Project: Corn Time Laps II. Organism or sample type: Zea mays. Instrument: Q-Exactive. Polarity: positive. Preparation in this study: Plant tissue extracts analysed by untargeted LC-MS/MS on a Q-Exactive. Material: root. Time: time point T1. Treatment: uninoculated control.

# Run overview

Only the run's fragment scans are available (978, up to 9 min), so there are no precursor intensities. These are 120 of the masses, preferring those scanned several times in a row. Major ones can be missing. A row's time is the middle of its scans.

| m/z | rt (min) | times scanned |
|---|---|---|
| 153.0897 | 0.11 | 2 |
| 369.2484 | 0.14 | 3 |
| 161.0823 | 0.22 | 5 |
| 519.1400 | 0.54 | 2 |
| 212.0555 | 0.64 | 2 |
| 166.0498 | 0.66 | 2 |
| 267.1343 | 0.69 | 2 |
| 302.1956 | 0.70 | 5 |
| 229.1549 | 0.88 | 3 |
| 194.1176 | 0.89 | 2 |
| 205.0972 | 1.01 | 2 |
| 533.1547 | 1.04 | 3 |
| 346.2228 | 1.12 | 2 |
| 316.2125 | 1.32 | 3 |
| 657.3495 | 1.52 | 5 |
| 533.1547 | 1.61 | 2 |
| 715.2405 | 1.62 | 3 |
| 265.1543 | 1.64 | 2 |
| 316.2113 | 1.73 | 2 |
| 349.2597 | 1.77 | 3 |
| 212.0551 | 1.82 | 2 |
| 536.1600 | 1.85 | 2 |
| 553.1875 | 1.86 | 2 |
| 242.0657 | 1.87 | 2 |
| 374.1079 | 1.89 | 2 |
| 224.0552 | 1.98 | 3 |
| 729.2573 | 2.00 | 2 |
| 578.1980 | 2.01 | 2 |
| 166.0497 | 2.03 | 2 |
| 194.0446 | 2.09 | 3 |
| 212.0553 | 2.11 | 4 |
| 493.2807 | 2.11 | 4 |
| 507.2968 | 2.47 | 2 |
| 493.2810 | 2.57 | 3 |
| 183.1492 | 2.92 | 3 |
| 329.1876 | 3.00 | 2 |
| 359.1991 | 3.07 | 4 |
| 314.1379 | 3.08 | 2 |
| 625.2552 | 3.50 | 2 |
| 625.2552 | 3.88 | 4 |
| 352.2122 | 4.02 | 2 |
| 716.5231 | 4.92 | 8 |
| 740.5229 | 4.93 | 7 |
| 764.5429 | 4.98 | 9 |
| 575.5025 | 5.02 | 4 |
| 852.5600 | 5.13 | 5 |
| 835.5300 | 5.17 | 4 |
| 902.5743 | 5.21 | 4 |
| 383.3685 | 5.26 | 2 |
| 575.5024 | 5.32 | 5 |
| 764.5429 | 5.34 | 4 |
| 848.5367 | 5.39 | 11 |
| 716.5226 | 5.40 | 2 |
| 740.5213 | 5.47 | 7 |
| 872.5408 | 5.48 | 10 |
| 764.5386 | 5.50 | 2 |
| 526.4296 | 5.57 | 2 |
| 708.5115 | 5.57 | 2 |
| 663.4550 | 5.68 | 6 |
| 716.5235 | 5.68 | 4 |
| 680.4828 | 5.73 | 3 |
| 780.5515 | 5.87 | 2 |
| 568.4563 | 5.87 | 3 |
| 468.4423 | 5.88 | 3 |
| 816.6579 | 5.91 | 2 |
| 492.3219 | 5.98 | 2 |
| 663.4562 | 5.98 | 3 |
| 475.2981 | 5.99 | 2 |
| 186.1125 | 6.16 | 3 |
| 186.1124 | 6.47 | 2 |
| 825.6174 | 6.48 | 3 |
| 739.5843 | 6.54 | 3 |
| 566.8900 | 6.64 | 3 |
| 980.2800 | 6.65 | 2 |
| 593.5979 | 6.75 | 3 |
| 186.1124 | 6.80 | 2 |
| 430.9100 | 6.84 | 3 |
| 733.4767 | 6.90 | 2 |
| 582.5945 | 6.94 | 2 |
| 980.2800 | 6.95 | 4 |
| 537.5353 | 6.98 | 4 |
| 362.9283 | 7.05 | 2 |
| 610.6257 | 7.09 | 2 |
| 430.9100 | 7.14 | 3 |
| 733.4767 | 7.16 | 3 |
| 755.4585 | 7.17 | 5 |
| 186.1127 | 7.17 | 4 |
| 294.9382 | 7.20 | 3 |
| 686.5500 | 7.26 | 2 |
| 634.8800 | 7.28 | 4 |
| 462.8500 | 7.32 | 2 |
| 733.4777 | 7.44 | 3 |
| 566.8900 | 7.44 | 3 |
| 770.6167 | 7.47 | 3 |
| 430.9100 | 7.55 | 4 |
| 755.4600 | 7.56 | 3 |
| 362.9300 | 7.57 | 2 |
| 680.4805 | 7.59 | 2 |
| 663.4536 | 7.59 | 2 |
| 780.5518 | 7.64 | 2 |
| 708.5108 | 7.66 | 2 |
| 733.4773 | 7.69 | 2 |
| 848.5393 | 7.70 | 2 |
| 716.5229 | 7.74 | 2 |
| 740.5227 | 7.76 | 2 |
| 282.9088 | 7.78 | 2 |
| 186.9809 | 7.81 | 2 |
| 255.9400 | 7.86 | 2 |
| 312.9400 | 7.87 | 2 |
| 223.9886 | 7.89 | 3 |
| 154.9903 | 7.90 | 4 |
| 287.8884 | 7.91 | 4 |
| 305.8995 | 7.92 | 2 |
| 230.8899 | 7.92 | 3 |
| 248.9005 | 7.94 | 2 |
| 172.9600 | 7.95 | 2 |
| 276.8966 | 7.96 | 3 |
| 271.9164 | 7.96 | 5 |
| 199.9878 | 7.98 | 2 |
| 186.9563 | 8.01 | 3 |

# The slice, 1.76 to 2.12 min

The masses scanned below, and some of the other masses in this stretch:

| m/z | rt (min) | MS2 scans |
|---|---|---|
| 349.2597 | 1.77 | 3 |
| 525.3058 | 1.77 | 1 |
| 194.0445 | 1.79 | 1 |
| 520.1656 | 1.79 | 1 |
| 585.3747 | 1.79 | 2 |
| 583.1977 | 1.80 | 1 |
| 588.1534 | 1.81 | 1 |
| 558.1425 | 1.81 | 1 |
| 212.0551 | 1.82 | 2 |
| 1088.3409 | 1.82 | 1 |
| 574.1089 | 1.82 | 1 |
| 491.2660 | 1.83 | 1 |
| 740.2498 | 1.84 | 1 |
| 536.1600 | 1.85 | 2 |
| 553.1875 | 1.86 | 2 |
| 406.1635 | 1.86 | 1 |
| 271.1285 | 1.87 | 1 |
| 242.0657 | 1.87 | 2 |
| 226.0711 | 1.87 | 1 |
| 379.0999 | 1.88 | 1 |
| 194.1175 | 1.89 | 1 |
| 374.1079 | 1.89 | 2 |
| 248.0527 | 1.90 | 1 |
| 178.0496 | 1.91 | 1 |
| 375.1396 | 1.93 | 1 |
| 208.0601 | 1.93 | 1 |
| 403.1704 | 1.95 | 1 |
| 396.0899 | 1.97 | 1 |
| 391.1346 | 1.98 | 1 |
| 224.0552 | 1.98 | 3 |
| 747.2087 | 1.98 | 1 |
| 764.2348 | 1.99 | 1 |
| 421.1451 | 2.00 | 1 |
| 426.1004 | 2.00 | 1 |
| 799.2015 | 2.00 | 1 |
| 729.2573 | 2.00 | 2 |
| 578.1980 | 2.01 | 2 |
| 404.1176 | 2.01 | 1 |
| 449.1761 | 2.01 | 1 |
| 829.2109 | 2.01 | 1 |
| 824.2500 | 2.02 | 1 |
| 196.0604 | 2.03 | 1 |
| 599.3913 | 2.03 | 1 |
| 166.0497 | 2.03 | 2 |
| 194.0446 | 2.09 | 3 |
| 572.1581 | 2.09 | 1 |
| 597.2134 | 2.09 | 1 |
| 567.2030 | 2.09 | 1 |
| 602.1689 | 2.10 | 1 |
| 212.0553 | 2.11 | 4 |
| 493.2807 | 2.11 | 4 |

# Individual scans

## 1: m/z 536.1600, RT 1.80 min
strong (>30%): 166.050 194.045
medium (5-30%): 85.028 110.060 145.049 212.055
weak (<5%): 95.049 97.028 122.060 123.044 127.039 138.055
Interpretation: Ion formula C21H30NO15+; adduct and structure open. Likely class: Benzoxazines.
Peak formulas, by exact mass: 85.028 = C4H5O2+; 110.060 = C6H8NO+; 123.044 = C7H7O2+; 138.055 = C7H8NO2+; 145.049 = C6H9O4+; 166.050 = C8H8NO3+; 194.045 = C9H8NO4+; 212.055 = C9H10NO5+

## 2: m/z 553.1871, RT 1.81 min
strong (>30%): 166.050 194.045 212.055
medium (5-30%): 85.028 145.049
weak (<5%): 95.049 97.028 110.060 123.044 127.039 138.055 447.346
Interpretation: Tentatively DIBOA dihexose, COc1ccc2c(c1)OC(OC1OC(CO)C(O)C(OC3OC(CO)C(O)C(O)C3O)C1O)C(=O)N2O or a related isomer (C21H29NO15, [M+NH4]+). Likely class: Benzoxazines.
Structure candidates for C21H29NO15 [M+NH4]+, most likely first: 0.26 DIBOA dihexose, COc1ccc2c(c1)OC(OC1OC(CO)C(O)C(OC3OC(CO)C(O)C(O)C3O)C1O)C(=O)N2O; 0.13 COc1ccc2c(c1)OC(OC1OC(CO)C(O)C(O)C1O)C(=O)N2OC1OC(CO)C(O)C(O)C1O; 0.05 COc1ccc2c(c1)OC(OC1OC(COC3OC(CO)C(O)C(O)C3O)C(O)C(O)C1O)C(=O)N2O (in silico); 0.03 COc1ccc2c(c1)OC(OC1OC(CO)C(OC3OC(CO)C(O)C(O)C3O)C(O)C1O)C(=O)N2O (in silico); 0.03 DIMBOA + O-Hex-Hex, COc1ccc2c(c1)OC(OC1OC(CO)C(O)C(O)C1OC1OC(CO)C(O)C(O)C1O)C(=O)N2O (in silico); 0.50 other
Peak formulas, by exact mass: 85.028 = C4H5O2+; 145.049 = C6H9O4+; 166.050 = C8H8NO3+; 194.045 = C9H8NO4+; 212.055 = C9H10NO5+

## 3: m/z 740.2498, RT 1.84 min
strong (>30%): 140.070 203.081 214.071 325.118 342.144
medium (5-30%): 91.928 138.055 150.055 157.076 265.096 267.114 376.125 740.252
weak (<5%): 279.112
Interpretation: By mass alone: 157.076 C10H9N2+, 138.055 C7H8NO2+. Formula: undetermined. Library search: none.

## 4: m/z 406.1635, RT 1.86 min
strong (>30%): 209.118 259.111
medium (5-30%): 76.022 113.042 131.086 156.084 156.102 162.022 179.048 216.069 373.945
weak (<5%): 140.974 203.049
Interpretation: C16H28N3O7S+; most likely C16H27N3O7S as [M+H]+. No structure assigned. Likely class: Carboxylic acids and derivatives. This scan alone may not settle the call.
Structure candidates for C16H27N3O7S [M+H]+, most likely first: 0.30 CCCC(CC=O)SCC(NC(=O)CCC(N)C(=O)O)C(=O)NCC(=O)O; 0.70 other
Peak formulas, by exact mass: 76.022 = C2H6NS+; 113.042 = C6H9S+; 131.086 = C10H11+; 156.084 = C8H14NS+; 156.102 = C8H14NO2+; 162.022 = C5H8NO3S+; 209.118 = C12H17O3+; 216.069 = C9H14NO3S+; 259.111 = C11H19N2O3S+

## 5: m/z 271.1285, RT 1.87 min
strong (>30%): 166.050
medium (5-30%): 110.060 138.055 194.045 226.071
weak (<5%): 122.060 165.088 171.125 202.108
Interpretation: Tentative composition C12H19N2O5+.
Peak formulas, by exact mass: 110.060 = C6H8NO+; 138.055 = C7H8NO2+; 166.050 = C8H8NO3+; 194.045 = C9H8NO4+; 226.071 = C10H12NO5+ (loss of C2H7N)

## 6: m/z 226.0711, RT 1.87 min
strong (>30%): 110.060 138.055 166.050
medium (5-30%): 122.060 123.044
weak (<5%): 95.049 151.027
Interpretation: Tentatively HDMBOA, COc1ccc2c(c1)OC(O)C(=O)N2OC (C10H11NO5, [M+H]+).
Structure candidates for C10H11NO5 [M+H]+, most likely first: 0.66 HDMBOA, COc1ccc2c(c1)OC(O)C(=O)N2OC; 0.03 COC(=O)C(=O)Nc1cc(OC)ccc1O (in silico); 0.31 other
Peak formulas, by exact mass: 95.049 = C6H7O+; 110.060 = C6H8NO+; 122.060 = C7H8NO+; 123.044 = C7H7O2+; 138.055 = C7H8NO2+ (loss of C3H4O3); 166.050 = C8H8NO3+ (loss of C2H4O2)

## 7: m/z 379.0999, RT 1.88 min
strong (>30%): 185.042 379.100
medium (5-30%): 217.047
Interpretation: C16H20NaO9+; most likely C16H20O9 as [M+Na]+. No structure assigned.
Structure candidates for C16H20O9 [M+Na]+, most likely first: 0.22 COc1cc(C=CC(=O)O)ccc1OC1OC(CO)C(O)C(O)C1O; 0.05 COc1ccc(C=CC(=O)O)c(OC2OC(CO)C(O)C(O)C2O)c1; 0.73 other
Peak formulas, by exact mass: 185.042 = C6H10NaO5+; 217.047 = C10H10NaO4+; 379.100 = C16H20NaO9+ (precursor)

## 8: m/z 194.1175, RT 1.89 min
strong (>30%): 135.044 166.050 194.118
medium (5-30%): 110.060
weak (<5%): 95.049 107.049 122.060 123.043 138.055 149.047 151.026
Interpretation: Ion formula C11H16NO2+; adduct and structure open.
Structure candidates, most likely first: 0.15 2-phenyl-2-(propylamino)acetic acid, CCCNC(C(=O)O)c1ccccc1 as [M+H]+; 0.13 (4-carboxyphenyl)methyl-trimethylazanium, C[N+](C)(C)Cc1ccc(C(=O)O)cc1 as [M]+; 0.72 other
Peak formulas, by exact mass: 95.049 = C6H7O+ (loss of C5H9NO); 107.049 = C7H7O+ (loss of C4H9NO); 110.060 = C6H8NO+ (loss of C5H8O); 122.060 = C7H8NO+ (loss of C4H8O); 135.044 = C8H7O2+ (loss of C3H9N); 138.055 = C7H8NO2+ (loss of C4H8); 194.118 = C11H16NO2+ (precursor)

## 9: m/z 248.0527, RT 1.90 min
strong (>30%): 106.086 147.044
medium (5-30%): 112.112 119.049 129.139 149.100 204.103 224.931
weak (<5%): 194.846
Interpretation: Appears at about the same time as scan 6, and together they fit one molecule, C10H11NO5, as [M+H]+ there and [M+Na]+ here. That would make the ion C10H11NNaO5+.
Peak formulas, by exact mass: 119.049 = C8H7O+; 147.044 = C9H7O2+

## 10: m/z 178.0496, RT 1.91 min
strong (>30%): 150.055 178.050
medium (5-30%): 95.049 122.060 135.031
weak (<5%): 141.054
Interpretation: Ion formula C9H8NO3+; adduct and structure open.
Peak formulas, by exact mass: 95.049 = C6H7O+ (loss of C3HNO2); 122.060 = C7H8NO+ (loss of C2O2); 150.055 = C8H8NO2+ (loss of CO); 178.050 = C9H8NO3+ (precursor)

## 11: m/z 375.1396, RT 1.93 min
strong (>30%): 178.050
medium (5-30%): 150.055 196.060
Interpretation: Tentatively HMBOA + O-Hex, COc1ccc2c(c1)OC(OC1OC(CO)C(O)C(O)C1O)C(=O)N2 or a related isomer (C15H19NO9, [M+NH4]+).
Peak formulas, by exact mass: 150.055 = C8H8NO2+; 178.050 = C9H8NO3+; 196.060 = C9H10NO4+

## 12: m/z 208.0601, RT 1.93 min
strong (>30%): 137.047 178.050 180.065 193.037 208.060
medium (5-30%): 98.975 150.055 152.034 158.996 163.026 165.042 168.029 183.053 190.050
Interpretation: Ion formula C10H10NO4+; adduct and structure open.
Peak formulas, by exact mass: 137.047 = C7H7NO2+•; 150.055 = C8H8NO2+ (loss of C2H2O2); 152.034 = C7H6NO3+ (loss of C3H4O); 163.026 = C8H5NO3+•; 165.042 = C8H7NO3+•; 168.029 = C7H6NO4+ (loss of C3H4); 178.050 = C9H8NO3+ (loss of CH2O); 180.065 = C9H10NO3+ (loss of CO); 183.053 = C8H9NO4+•; 190.050 = C10H8NO3+ (loss of H2O); 193.037 = C9H7NO4+•; 208.060 = C10H10NO4+ (precursor)

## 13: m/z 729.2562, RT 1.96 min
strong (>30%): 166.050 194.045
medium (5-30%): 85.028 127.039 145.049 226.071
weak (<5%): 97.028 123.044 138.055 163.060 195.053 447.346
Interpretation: The ion is best explained as C28H45N2O20+.
Peak formulas, by exact mass: 85.028 = C4H5O2+; 127.039 = C6H7O3+; 145.049 = C6H9O4+; 166.050 = C8H8NO3+; 194.045 = C9H8NO4+; 226.071 = C10H12NO5+

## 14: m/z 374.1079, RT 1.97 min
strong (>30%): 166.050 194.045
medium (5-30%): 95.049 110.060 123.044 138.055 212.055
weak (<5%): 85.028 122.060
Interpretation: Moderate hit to DIMBOA + O-Hex, COc1ccc2c(c1)OC(OC1OC(CO)C(O)C(O)C1O)C(=O)N2O; C15H19NO10 as [M+H]+. The formula is firmer than the structure. Compound class: Organic oxygen compounds / Organooxygen compounds.
Peak formulas, by exact mass: 85.028 = C4H5O2+; 95.049 = C6H7O+; 110.060 = C6H8NO+; 122.060 = C7H8NO+; 138.055 = C7H8NO2+; 166.050 = C8H8NO3+; 194.045 = C9H8NO4+; 212.055 = C9H10NO5+

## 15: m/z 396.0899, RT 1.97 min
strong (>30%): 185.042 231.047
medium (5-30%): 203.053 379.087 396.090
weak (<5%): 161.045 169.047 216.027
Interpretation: Appears at about the same time as scan 14, and the two masses fit one molecule, C15H19NO10, as [M+H]+ there and [M+Na]+ here. [M+Na]+ of C15H19NO10; probably DIMBOA + O-Hex, COc1ccc2c(c1)OC(OC1OC(CO)C(O)C(O)C1O)C(=O)N2O or a near isomer.
Peak formulas, by exact mass: 185.042 = C6H10NaO5+; 203.053 = C6H12NaO6+; 231.047 = C7H12NaO7+; 396.090 = C15H19NNaO10+ (precursor)

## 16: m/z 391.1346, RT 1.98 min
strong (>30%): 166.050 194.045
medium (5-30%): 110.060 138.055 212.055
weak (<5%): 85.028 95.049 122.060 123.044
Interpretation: Comes out with scan 15, and together they fit one molecule, C15H19NO10, as [M+Na]+ there and [M+NH4]+ here. [M+NH4]+ of C15H19NO10; probably DIMBOA + O-Hex, COc1ccc2c(c1)OC(OC1OC(CO)C(O)C(O)C1O)C(=O)N2O or a near isomer. Likely class: Organooxygen compounds.
Peak formulas, by exact mass: 110.060 = C6H8NO+; 123.044 = C7H7O2+; 138.055 = C7H8NO2+; 166.050 = C8H8NO3+; 194.045 = C9H8NO4+; 212.055 = C9H10NO5+

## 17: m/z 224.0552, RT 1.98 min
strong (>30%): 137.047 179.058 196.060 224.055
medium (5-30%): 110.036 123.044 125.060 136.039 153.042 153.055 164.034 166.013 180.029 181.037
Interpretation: Ion formula C10H10NO5+; adduct and structure open.
Peak formulas, by exact mass: 110.036 = C6H6O2+•; 123.044 = C7H7O2+; 125.060 = C7H9O2+ (loss of C3HNO3); 136.039 = C7H6NO2+ (loss of C3H4O3); 137.047 = C7H7NO2+•; 153.042 = C7H7NO3+•; 153.055 = C8H9O3+ (loss of C2HNO2); 164.034 = C8H6NO3+ (loss of C2H4O2); 166.013 = C7H4NO4+ (loss of C3H6O); 179.058 = C9H9NO3+•; 180.029 = C8H6NO4+ (loss of C2H4O); 181.037 = C8H7NO4+•; 196.060 = C9H10NO4+ (loss of CO); 224.055 = C10H10NO5+ (precursor)

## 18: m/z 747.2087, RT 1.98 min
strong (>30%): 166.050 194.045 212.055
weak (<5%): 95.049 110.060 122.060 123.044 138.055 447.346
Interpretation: Tentative composition C30H39N2O20+. Likely class: Organooxygen compounds.
Peak formulas, by exact mass: 110.060 = C6H8NO+; 166.050 = C8H8NO3+; 194.045 = C9H8NO4+; 212.055 = C9H10NO5+

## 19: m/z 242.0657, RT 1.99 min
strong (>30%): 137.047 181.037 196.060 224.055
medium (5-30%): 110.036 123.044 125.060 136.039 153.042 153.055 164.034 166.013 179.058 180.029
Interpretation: Ion formula C10H12NO6+; adduct and structure open.
Peak formulas, by exact mass: 123.044 = C7H7O2+; 125.060 = C7H9O2+; 136.039 = C7H6NO2+; 137.047 = C7H7NO2+•; 153.055 = C8H9O3+ (loss of C2H3NO3); 164.034 = C8H6NO3+ (loss of C2H6O3); 166.013 = C7H4NO4+ (loss of C3H8O2); 179.058 = C9H9NO3+•; 180.029 = C8H6NO4+ (loss of C2H6O2); 181.037 = C8H7NO4+•; 196.060 = C9H10NO4+ (loss of CH2O2); 224.055 = C10H10NO5+ (loss of H2O)

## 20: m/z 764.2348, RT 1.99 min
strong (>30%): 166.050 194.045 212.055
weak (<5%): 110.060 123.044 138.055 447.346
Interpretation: Tentatively DIMBOA + O-Hex, COc1ccc2c(c1)OC(OC1OC(CO)C(O)C(O)C1O)C(=O)N2O or a related isomer (C15H19NO10, [2M+NH4]+). This ion alone may not settle the call.
Peak formulas, by exact mass: 166.050 = C8H8NO3+; 194.045 = C9H8NO4+; 212.055 = C9H10NO5+

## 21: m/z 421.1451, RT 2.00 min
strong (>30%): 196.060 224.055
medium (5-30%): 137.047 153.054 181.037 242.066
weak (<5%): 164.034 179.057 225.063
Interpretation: [M+NH4]+ of C16H21NO11; probably COc1ccc2c(c1OC)OC(OC1OC(CO)C(O)C(O)C1O)C(=O)N2O or a near isomer. Likely class: Organooxygen compounds.
Peak formulas, by exact mass: 153.054 = C8H9O3+; 181.037 = C8H7NO4+•; 196.060 = C9H10NO4+; 224.055 = C10H10NO5+; 242.066 = C10H12NO6+

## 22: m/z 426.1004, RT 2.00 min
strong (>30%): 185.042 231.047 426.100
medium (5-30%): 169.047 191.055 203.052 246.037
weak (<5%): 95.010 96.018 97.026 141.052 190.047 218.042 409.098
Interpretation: Appears at about the same time as scan 21, and the two masses fit one molecule, C16H21NO11, as [M+NH4]+ there and [M+Na]+ here. So this ion is probably C16H21NNaO11+.
Structure candidates for C16H21NO11 [M+Na]+, most likely first: 0.46 COc1ccc2c(c1OC)OC(OC1OC(CO)C(O)C(O)C1O)C(=O)N2O; 0.05 COc1ccc2c(c1)OC(O)(C1(O)C(O)OC(CO)C(O)C1O)C(=O)N2OC; 0.04 COc1cc2c(cc1OC)N(O)C(=O)C(OC1OC(CO)C(O)C(O)C1O)O2 (in silico); 0.04 COc1c(CO)ccc2c1OC(OC1OC(CO)C(O)C(O)C1O)C(=O)N2O; 0.41 other
Peak formulas, by exact mass: 169.047 = C6H10NaO4+; 185.042 = C6H10NaO5+; 191.055 = C7H11O6+; 203.052 = C6H12NaO6+; 231.047 = C7H12NaO7+; 246.037 = C10H9NNaO5+; 426.100 = C16H21NNaO11+ (precursor)

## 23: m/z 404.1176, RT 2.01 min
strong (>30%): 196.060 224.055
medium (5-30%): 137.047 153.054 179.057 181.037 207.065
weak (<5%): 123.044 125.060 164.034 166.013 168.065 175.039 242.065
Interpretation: Comes out with scan 21, and together they fit one molecule, C16H21NO11, as [M+NH4]+ there and [M+H]+ here. Tentatively COc1ccc2c(c1OC)OC(OC1OC(CO)C(O)C(O)C1O)C(=O)N2O or a related isomer (C16H21NO11, [M+H]+). Likely class: Organooxygen compounds.
Peak formulas, by exact mass: 137.047 = C7H7NO2+•; 153.054 = C8H9O3+; 181.037 = C8H7NO4+•; 196.060 = C9H10NO4+; 207.065 = C11H11O4+; 224.055 = C10H10NO5+; 242.065 = C10H12NO6+

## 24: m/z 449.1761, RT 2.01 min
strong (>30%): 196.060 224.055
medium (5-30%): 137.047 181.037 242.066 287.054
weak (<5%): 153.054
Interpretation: C18H29N2O11+; most likely C18H25NO11 as [M+NH4]+. No structure assigned.
Peak formulas, by exact mass: 153.054 = C8H9O3+; 181.037 = C8H7NO4+•; 196.060 = C9H10NO4+; 224.055 = C10H10NO5+; 242.066 = C10H12NO6+; 287.054 = C15H11O6+

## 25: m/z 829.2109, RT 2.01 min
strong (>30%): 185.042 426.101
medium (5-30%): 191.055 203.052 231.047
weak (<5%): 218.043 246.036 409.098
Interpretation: Comes out with scan 21, and the two masses fit one molecule, C16H21NO11, as [M+NH4]+ there and [2M+Na]+ here. So this ion is probably C32H42N2NaO22+.
Peak formulas, by exact mass: 185.042 = C6H10NaO5+; 191.055 = C7H11O6+; 203.052 = C6H12NaO6+; 231.047 = C7H12NaO7+; 426.101 = C16H21NNaO11+

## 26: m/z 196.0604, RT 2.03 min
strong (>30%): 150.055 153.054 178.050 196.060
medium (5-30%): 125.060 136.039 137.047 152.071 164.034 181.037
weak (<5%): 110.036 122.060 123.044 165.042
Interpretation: Ion formula C9H10NO4+; adduct and structure open.
Peak formulas, by exact mass: 122.060 = C7H8NO+ (loss of C2H2O3); 123.044 = C7H7O2+ (loss of C2H3NO2); 125.060 = C7H9O2+ (loss of C2HNO2); 136.039 = C7H6NO2+ (loss of C2H4O2); 137.047 = C7H7NO2+•; 150.055 = C8H8NO2+ (loss of CH2O2); 152.071 = C8H10NO2+ (loss of CO2); 153.054 = C8H9O3+ (loss of HNCO); 164.034 = C8H6NO3+ (loss of CH4O); 165.042 = C8H7NO3+•; 178.050 = C9H8NO3+ (loss of H2O); 181.037 = C8H7NO4+•; 196.060 = C9H10NO4+ (precursor)

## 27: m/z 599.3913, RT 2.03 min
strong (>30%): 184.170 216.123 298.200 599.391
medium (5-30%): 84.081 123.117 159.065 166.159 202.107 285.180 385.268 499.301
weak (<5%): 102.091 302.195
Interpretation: Tentative composition C31H55N2O9+.
Peak formulas, by exact mass: 84.081 = C5H10N+; 102.091 = C5H12NO+; 123.117 = C9H15+; 159.065 = C7H11O4+; 166.159 = C11H20N+; 184.170 = C11H22NO+; 202.107 = C9H16NO4+; 216.123 = C10H18NO4+; 285.180 = C14H25N2O4+; 298.200 = C16H28NO4+; 302.195 = C15H28NO5+; 385.268 = C20H37N2O5+; 499.301 = C25H43N2O8+; 599.391 = C31H55N2O9+ (precursor)

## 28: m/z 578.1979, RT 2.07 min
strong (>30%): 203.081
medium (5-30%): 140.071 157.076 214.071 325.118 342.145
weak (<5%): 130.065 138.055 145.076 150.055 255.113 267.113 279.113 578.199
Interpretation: By mass alone: 157.076 C10H9N2+, 140.071 C7H10NO2+. Tentative formulas, best first: C26H32N3O12+, score 0.41; C18H38N5O12P2+, score 0.09. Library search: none.

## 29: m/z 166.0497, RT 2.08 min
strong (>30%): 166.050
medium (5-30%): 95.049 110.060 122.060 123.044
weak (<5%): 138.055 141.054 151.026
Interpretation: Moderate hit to Coixol, COc1ccc2[nH]c(=O)oc2c1; C8H7NO3 as [M+H]+. The formula is firmer than the structure. Class: Benzoxazoles.
Peak formulas, by exact mass: 95.049 = C6H7O+ (loss of C2HNO2); 110.060 = C6H8NO+ (loss of C2O2); 122.060 = C7H8NO+ (loss of CO2); 123.044 = C7H7O2+ (loss of HNCO); 138.055 = C7H8NO2+ (loss of CO); 151.026 = C7H5NO3+•; 166.050 = C8H8NO3+ (precursor)

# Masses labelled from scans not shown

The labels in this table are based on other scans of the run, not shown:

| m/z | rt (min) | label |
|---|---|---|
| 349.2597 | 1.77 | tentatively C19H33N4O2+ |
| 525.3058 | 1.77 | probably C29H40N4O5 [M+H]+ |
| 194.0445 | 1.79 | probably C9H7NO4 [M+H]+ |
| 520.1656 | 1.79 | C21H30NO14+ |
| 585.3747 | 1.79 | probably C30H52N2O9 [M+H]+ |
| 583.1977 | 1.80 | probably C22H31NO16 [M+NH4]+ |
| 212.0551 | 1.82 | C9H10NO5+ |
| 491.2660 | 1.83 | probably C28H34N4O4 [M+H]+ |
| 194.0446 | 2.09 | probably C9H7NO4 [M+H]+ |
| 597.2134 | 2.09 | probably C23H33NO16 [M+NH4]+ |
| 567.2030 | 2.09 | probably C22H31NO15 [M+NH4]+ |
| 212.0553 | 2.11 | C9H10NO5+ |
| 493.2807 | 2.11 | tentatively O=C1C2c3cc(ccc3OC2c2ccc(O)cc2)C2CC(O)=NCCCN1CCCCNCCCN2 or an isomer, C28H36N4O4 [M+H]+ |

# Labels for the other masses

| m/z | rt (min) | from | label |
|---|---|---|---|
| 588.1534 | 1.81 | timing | probably [M+Na]+ of the molecule that gives 583.1977 (C22H31NO16) |
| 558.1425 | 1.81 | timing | probably [M+Na]+ of the molecule that gives 553.1875 (tentatively DIBOA dihexose or an isomer) |
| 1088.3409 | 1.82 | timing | probably [2M+NH4]+ of the molecule that gives 553.1875 (tentatively DIBOA dihexose or an isomer) |
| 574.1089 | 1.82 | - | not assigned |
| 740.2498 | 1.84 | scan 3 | not assigned |
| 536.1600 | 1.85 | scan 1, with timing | probably [M+H]+ of the molecule that gives 553.1875 (tentatively DIBOA dihexose or an isomer) |
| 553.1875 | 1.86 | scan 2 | tentatively DIBOA dihexose or an isomer, C21H29NO15 [M+NH4]+ |
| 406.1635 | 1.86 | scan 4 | probably C16H27N3O7S [M+H]+ |
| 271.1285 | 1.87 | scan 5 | tentatively C12H19N2O5+ |
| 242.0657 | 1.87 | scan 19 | C10H12NO6+ |
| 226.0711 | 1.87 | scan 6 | tentatively HDMBOA, C10H11NO5 [M+H]+ |
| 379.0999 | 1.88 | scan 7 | probably C16H20O9 [M+Na]+ |
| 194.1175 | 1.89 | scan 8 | C11H16NO2+ |
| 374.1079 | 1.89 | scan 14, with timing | probably [M+H]+ of the molecule that gives 391.1346 (likely DIMBOA + O-Hex or an isomer) |
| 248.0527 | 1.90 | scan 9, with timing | probably [M+Na]+ of the molecule that gives 226.0711 (tentatively HDMBOA) |
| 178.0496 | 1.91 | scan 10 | C9H8NO3+ |
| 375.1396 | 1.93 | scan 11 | tentatively HMBOA + O-Hex or an isomer, C15H19NO9 [M+NH4]+ |
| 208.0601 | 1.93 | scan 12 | C10H10NO4+ |
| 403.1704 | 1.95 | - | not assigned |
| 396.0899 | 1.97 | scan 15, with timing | probably [M+Na]+ of the molecule that gives 391.1346 (likely DIMBOA + O-Hex or an isomer) |
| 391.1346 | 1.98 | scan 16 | likely DIMBOA + O-Hex or an isomer, C15H19NO10 [M+NH4]+ |
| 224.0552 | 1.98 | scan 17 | C10H10NO5+ |
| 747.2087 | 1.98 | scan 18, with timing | probably [2M+H]+ of the molecule that gives 391.1346 (likely DIMBOA + O-Hex or an isomer) |
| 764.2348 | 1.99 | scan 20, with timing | probably [2M+NH4]+ of the molecule that gives 391.1346 (likely DIMBOA + O-Hex or an isomer) |
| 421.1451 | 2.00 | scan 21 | likely COc1ccc2c(c1OC)OC(OC1OC(CO)C(O)C(O)C1O)C(=O)N2O or an isomer, C16H21NO11 [M+NH4]+ |
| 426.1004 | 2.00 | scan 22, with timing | probably [M+Na]+ of the molecule that gives 421.1451 (C16H21NO11) |
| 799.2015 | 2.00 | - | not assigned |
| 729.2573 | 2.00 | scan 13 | C28H45N2O20+ |
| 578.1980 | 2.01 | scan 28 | not assigned |
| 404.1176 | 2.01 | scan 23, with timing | probably [M+H]+ of the molecule that gives 421.1451 (C16H21NO11) |
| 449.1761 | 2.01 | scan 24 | probably C18H25NO11 [M+NH4]+ |
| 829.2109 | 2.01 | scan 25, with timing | probably [2M+Na]+ of the molecule that gives 421.1451 (C16H21NO11) |
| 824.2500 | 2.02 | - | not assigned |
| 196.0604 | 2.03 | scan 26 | C9H10NO4+ |
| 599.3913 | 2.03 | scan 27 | tentatively C31H55N2O9+ |
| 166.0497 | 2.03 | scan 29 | tentatively Coixol or an isomer, C8H7NO3 [M+H]+ |
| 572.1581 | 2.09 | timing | probably [M+Na]+ of the molecule that gives 567.2030 (C22H31NO15) |
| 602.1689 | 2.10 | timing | probably [M+Na]+ of the molecule that gives 597.2134 (C23H33NO16) |

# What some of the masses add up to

- At 1.80 min, 2 masses probably come from one molecule, C22H31NO16: 583.1977 [M+NH4]+ and 588.1534 [M+Na]+.
- At 1.86 min, 4 masses probably come from one molecule, tentatively DIBOA dihexose or an isomer (C21H29NO15): 553.1875 [M+NH4]+, 536.1600 [M+H]+, 558.1425 [M+Na]+ and 1088.3409 [2M+NH4]+.
- At 1.87 min, 2 masses probably come from one molecule, tentatively HDMBOA (C10H11NO5): 226.0711 [M+H]+ and 248.0527 [M+Na]+.
- At 1.98 min, 5 masses probably come from one molecule, likely DIMBOA + O-Hex or an isomer (C15H19NO10): 391.1346 [M+NH4]+, 374.1079 [M+H]+, 396.0899 [M+Na]+, 747.2087 [2M+H]+ and 764.2348 [2M+NH4]+.
- At 2.00 min, 4 masses probably come from one molecule, likely COc1ccc2c(c1OC)OC(OC1OC(CO)C(O)C(O)C1O)C(=O)N2O or an isomer (C16H21NO11): 421.1451 [M+NH4]+, 404.1176 [M+H]+, 426.1004 [M+Na]+ and 829.2109 [2M+Na]+.
- At 2.09 min, 2 masses probably come from one molecule, C23H33NO16: 597.2134 [M+NH4]+ and 602.1689 [M+Na]+.
- At 2.09 min, 2 masses probably come from one molecule, C22H31NO15: 567.2030 [M+NH4]+ and 572.1581 [M+Na]+.